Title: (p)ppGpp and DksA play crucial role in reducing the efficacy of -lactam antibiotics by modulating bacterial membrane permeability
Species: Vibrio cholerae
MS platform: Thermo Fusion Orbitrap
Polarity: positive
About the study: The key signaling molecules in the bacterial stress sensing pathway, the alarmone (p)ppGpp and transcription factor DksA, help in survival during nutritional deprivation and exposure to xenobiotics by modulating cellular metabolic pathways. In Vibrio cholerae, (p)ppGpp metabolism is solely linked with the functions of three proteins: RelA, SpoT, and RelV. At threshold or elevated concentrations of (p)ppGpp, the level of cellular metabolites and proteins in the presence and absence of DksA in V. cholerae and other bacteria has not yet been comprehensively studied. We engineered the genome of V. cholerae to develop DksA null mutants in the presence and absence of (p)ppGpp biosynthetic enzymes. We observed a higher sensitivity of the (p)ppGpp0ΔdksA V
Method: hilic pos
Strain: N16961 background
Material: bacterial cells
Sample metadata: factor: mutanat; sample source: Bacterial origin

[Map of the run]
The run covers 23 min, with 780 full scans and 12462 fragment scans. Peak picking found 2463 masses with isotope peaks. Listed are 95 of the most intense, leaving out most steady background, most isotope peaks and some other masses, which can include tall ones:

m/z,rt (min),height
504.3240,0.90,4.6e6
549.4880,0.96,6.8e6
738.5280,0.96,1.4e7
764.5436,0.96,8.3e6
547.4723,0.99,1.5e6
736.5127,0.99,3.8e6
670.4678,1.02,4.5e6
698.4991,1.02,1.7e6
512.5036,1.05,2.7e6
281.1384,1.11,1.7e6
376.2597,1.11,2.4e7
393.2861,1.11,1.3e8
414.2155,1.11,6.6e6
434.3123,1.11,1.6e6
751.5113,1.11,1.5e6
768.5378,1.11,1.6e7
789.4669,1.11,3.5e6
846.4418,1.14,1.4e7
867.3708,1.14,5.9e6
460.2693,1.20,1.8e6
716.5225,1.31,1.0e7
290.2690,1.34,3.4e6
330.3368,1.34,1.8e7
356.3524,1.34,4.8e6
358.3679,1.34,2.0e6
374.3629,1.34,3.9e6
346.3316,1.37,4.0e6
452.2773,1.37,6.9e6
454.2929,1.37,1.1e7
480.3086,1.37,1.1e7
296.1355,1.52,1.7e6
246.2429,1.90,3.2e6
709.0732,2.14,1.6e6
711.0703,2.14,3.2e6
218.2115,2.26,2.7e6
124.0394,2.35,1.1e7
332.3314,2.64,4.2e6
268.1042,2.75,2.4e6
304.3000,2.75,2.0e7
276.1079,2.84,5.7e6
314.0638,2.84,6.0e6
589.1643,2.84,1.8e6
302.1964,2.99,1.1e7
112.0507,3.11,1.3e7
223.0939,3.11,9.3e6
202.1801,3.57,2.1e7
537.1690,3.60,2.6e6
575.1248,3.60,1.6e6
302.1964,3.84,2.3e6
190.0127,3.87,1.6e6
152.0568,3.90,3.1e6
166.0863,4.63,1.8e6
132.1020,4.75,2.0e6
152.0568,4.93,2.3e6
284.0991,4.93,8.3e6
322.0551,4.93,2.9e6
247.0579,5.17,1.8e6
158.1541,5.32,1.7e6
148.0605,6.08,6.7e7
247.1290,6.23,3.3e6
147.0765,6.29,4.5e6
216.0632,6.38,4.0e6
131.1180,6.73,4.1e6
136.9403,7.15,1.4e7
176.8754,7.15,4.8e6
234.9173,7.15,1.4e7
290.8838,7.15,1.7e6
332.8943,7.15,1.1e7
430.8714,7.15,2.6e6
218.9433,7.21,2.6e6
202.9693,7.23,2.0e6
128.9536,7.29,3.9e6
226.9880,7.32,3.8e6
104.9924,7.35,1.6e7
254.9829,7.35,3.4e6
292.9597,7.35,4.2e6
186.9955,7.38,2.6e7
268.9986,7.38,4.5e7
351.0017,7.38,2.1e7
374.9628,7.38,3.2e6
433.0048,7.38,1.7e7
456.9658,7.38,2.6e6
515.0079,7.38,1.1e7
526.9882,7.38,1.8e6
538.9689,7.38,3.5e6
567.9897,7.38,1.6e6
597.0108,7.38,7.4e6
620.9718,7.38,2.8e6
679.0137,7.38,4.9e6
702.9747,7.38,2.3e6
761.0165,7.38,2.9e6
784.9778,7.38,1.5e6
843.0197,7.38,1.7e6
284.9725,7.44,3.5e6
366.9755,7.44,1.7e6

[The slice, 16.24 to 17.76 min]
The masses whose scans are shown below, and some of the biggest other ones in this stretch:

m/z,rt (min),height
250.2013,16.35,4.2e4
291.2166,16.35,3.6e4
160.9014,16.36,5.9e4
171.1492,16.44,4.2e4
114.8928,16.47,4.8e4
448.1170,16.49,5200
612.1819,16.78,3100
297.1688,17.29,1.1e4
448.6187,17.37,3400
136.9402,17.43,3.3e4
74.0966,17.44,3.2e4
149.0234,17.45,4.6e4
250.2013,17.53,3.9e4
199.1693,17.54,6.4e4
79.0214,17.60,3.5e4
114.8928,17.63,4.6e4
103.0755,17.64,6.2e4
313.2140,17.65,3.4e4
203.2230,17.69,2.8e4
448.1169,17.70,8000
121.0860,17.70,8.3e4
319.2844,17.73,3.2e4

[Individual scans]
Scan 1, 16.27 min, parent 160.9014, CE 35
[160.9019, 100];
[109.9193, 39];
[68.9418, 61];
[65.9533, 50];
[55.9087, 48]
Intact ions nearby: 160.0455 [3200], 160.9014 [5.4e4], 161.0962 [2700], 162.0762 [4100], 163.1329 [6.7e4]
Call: Likely inorganic or metal-containing ion. Confidence 0.65.

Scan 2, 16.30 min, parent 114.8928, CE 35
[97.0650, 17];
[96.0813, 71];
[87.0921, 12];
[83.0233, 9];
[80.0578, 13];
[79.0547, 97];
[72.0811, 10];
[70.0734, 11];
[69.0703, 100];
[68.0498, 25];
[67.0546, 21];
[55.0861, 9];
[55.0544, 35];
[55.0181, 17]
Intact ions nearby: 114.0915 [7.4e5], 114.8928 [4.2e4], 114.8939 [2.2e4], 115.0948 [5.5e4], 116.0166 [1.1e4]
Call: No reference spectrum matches. Formula: undetermined. The spectrum may be mixed.

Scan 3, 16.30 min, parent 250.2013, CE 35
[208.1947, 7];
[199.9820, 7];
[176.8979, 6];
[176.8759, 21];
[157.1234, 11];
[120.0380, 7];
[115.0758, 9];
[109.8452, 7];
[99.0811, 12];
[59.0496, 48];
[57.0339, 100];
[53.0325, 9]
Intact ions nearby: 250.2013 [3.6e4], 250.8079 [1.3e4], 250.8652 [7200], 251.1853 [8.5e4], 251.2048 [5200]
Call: Ion formula probably C12H28NO4+. Confidence 0.67.
Peaks:
157.1234: C9H17O2+
115.0758: C6H11O2+
99.0811: C6H11O+
59.0496: C3H7O+
57.0339: C3H5O+
Structure candidates for C12H24O4 [M+NH4]+, most likely first:
C=CCOCC(C)OCC(C)OCC(C)O (0.31)
2-[2-(2-prop-2-enoxypropoxy)propoxy]propan-1-ol, C=CCOC(C)COC(C)COC(C)CO (0.05)
something else (0.64)

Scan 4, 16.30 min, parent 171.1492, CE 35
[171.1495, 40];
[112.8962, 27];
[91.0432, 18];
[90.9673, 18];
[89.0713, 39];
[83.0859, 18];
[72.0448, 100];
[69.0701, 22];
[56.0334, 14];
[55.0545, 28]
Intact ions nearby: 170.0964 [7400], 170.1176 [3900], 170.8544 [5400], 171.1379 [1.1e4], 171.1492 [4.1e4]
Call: Tentatively 3-Cyclohexyl-1,1-dimethylurea, CN(C)C(=O)NC1CCCCC1 (C9H18N2O, [M+H]+). Confidence 0.58.
Peaks:
171.1495: precursor
89.0713: C3H9N2O+ (loss of C6H10)
83.0859: C6H11+ (loss of C3H8N2O)
72.0448: C3H6NO+ (loss of C6H13N)
69.0701: C5H9+
55.0545: C4H7+
Structure candidates for C9H18N2O [M+H]+, most likely first:
3-Cyclohexyl-1,1-dimethylurea, CN(C)C(=O)NC1CCCCC1 (0.58)
N,N,4,4,6-pentamethyl-5,6-dihydro-1,3-oxazin-2-amine, CC1CC(C)(C)N=C(N(C)C)O1 (0.05)
something else (0.37)

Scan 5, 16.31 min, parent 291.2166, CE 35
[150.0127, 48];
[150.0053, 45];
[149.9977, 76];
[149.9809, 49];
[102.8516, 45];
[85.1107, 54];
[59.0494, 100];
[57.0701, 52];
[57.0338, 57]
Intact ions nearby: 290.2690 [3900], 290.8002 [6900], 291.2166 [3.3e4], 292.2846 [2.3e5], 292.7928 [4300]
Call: The ion is C15H31O5+. This scan alone may not settle the call. Some main peaks are unassigned, so the spectrum may be mixed.

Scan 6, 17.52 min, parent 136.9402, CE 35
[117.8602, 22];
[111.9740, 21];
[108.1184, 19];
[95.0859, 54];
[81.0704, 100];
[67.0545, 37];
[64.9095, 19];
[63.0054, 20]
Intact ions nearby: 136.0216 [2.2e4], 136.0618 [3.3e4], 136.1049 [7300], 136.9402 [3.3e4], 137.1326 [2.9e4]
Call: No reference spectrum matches. Formula: undetermined. The spectrum may be mixed.

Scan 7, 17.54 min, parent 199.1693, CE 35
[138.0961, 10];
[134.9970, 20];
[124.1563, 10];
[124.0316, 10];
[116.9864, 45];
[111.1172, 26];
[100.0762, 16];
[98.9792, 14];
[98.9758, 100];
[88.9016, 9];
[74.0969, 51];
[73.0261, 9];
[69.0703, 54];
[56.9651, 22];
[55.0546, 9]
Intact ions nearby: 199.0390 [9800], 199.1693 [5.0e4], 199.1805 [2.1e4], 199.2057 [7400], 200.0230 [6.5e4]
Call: Ion formula probably C12H23O2+. Some main peaks are unassigned, so the spectrum may be mixed.

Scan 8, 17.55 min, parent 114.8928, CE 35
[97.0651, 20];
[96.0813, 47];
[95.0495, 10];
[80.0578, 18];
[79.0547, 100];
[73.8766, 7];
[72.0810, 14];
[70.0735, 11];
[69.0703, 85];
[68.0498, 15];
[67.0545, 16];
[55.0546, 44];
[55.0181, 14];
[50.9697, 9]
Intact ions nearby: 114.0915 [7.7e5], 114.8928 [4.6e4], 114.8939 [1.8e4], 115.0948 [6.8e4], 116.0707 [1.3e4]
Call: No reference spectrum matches. Formula: undetermined. The spectrum may be mixed.

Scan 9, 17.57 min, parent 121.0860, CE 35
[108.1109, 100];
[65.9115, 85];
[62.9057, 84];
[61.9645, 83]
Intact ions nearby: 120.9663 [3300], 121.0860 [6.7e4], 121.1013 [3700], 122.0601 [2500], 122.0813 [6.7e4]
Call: Ion C5H13O3+, likely [M+H]+ of C5H12O3; structure open. Some main peaks are unassigned, so the spectrum may be mixed.

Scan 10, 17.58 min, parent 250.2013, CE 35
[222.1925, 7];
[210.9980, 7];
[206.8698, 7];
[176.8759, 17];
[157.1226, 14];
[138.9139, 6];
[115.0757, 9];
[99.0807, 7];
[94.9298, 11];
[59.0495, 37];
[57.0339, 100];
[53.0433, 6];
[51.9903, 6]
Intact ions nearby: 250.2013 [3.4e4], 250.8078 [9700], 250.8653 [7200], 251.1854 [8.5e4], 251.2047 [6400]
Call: Ion formula probably C12H28NO4+. Confidence 0.67.
Peaks:
157.1226: C9H17O2+
115.0757: C6H11O2+
99.0807: C6H11O+
59.0495: C3H7O+
57.0339: C3H5O+
Structure candidates for C12H24O4 [M+NH4]+, most likely first:
C=CCOCC(C)OCC(C)OCC(C)O (0.31)
2-[2-(2-prop-2-enoxypropoxy)propoxy]propan-1-ol, C=CCOC(C)COC(C)COC(C)CO (0.05)
something else (0.64)

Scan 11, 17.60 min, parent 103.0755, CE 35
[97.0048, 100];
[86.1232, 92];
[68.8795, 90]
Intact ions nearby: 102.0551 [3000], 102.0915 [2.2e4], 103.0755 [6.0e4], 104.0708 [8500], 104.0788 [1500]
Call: The ion is C5H11O2+. May be an in-source fragment. Some main peaks are unassigned, so the spectrum may be mixed.

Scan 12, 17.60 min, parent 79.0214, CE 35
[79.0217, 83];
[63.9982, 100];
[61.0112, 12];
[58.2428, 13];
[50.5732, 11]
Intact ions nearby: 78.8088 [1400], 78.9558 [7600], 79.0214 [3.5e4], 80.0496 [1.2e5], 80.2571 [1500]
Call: Tentatively Dimethyl sulfoxide, C[S+](C)[O-] (C2H6OS, [M+H]+). Confidence 0.69.
Peaks:
79.0217: precursor
61.0112: C2H5S+ (loss of H2O)
Structure candidates for C2H6OS [M+H]+, most likely first:
Dimethyl sulfoxide, C[S+](C)[O-] (0.69)
something else (0.31)

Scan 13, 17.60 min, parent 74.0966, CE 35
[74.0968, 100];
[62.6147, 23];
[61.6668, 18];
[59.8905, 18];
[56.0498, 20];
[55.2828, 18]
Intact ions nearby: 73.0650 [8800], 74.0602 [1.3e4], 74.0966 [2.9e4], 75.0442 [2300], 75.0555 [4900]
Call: The ion is C4H12N+. This scan alone may not settle the call.

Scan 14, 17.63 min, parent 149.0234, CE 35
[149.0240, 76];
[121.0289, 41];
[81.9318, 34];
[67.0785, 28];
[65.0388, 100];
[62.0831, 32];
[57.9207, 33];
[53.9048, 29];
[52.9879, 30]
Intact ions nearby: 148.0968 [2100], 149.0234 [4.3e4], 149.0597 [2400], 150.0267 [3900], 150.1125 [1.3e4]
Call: The ion is C8H5O3+.

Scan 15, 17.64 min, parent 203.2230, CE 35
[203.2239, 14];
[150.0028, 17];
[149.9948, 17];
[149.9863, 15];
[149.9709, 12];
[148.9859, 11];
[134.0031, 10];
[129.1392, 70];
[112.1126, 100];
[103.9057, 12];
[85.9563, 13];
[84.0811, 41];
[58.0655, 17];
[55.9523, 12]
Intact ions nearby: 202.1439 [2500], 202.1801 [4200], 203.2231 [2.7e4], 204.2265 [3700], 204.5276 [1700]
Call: The ion is C10H27N4+. This scan alone may not settle the call. Some main peaks are unassigned, so the spectrum may be mixed.

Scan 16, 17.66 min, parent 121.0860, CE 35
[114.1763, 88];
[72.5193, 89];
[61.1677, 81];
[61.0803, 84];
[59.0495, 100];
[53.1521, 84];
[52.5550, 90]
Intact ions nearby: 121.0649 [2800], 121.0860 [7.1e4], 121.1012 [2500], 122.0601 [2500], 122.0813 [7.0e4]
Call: The ion is C5H13O3+. This scan alone may not settle the call. Some main peaks are unassigned, so the spectrum may be mixed.

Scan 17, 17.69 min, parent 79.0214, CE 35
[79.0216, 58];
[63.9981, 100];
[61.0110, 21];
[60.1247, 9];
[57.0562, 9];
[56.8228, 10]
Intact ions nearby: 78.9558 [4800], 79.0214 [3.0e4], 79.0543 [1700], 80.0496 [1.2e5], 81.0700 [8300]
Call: Tentatively Dimethyl sulfoxide, C[S+](C)[O-] or a related isomer (C2H6OS, [M+H]+). Confidence 0.53.
Peaks:
79.0216: precursor
61.0110: C2H5S+ (loss of H2O)
Structure candidates for C2H6OS [M+H]+, most likely first:
Dimethyl sulfoxide, C[S+](C)[O-] (0.48)
2-Mercaptoethanol, OCCS (0.16)
1-sulfanylethanol, CC(O)S (0.06)
something else (0.30)

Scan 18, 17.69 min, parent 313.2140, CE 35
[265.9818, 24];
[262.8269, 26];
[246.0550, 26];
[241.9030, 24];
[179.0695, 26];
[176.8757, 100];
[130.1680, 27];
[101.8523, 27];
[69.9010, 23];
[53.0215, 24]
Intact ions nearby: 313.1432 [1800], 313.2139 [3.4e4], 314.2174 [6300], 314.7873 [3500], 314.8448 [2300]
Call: The ion is C16H34KO3+. This ion alone may not settle the call. Some main peaks are unassigned, so the spectrum may be mixed.

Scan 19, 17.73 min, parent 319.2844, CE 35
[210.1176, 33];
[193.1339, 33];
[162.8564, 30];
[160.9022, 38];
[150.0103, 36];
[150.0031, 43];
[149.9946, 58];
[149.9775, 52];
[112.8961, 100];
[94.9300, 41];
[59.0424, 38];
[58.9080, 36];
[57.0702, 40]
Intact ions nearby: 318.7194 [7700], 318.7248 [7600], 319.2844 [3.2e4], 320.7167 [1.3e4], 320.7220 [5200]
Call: Ion formula probably C18H39O4+. This ion alone may not settle the call. Some main peaks are unassigned, so the spectrum may be mixed.

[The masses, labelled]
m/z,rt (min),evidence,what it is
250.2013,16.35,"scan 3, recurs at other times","tentatively C12H28NO4+ (perhaps background, or a peak's tail)"
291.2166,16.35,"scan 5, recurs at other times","probably C15H31O5+ (the spectrum may be mixed) (perhaps background, or a peak's tail)"
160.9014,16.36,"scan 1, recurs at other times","probably an inorganic or metal-containing ion (perhaps background, or a peak's tail)"
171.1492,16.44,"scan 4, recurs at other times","tentatively 3-Cyclohexyl-1,1-dimethylurea, C9H18N2O [M+H]+ (perhaps background, or a peak's tail)"
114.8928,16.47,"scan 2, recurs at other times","unknown (perhaps background, or a peak's tail)"
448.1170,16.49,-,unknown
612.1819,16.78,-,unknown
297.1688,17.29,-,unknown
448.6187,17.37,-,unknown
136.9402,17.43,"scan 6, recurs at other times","unknown (perhaps background, or a peak's tail)"
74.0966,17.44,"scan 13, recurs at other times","probably C4H12N+ (perhaps background, or a peak's tail)"
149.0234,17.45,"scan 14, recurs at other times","probably C8H5O3+ (perhaps background, or a peak's tail)"
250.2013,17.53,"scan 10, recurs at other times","tentatively C12H28NO4+ (perhaps background, or a peak's tail)"
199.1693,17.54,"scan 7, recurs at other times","tentatively C12H23O2+ (the spectrum may be mixed) (perhaps background, or a peak's tail)"
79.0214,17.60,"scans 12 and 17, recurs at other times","tentatively Dimethyl sulfoxide, C2H6OS [M+H]+, usually a lab contaminant (perhaps background, or a peak's tail)"
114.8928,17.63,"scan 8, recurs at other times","unknown (perhaps background, or a peak's tail)"
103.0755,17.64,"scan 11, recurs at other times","probably C5H11O2+ (the spectrum may be mixed) (perhaps background, or a peak's tail)"
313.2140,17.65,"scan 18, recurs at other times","probably C16H34KO3+ (the spectrum may be mixed) (perhaps background, or a peak's tail)"
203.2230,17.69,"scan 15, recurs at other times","probably C10H27N4+ (the spectrum may be mixed) (perhaps background, or a peak's tail)"
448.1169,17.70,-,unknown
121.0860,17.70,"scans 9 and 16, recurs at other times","probably C5H12O3 [M+H]+ (the spectrum may be mixed) (perhaps background, or a peak's tail)"
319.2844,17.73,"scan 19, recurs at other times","tentatively C18H39O4+ (the spectrum may be mixed) (perhaps background, or a peak's tail)"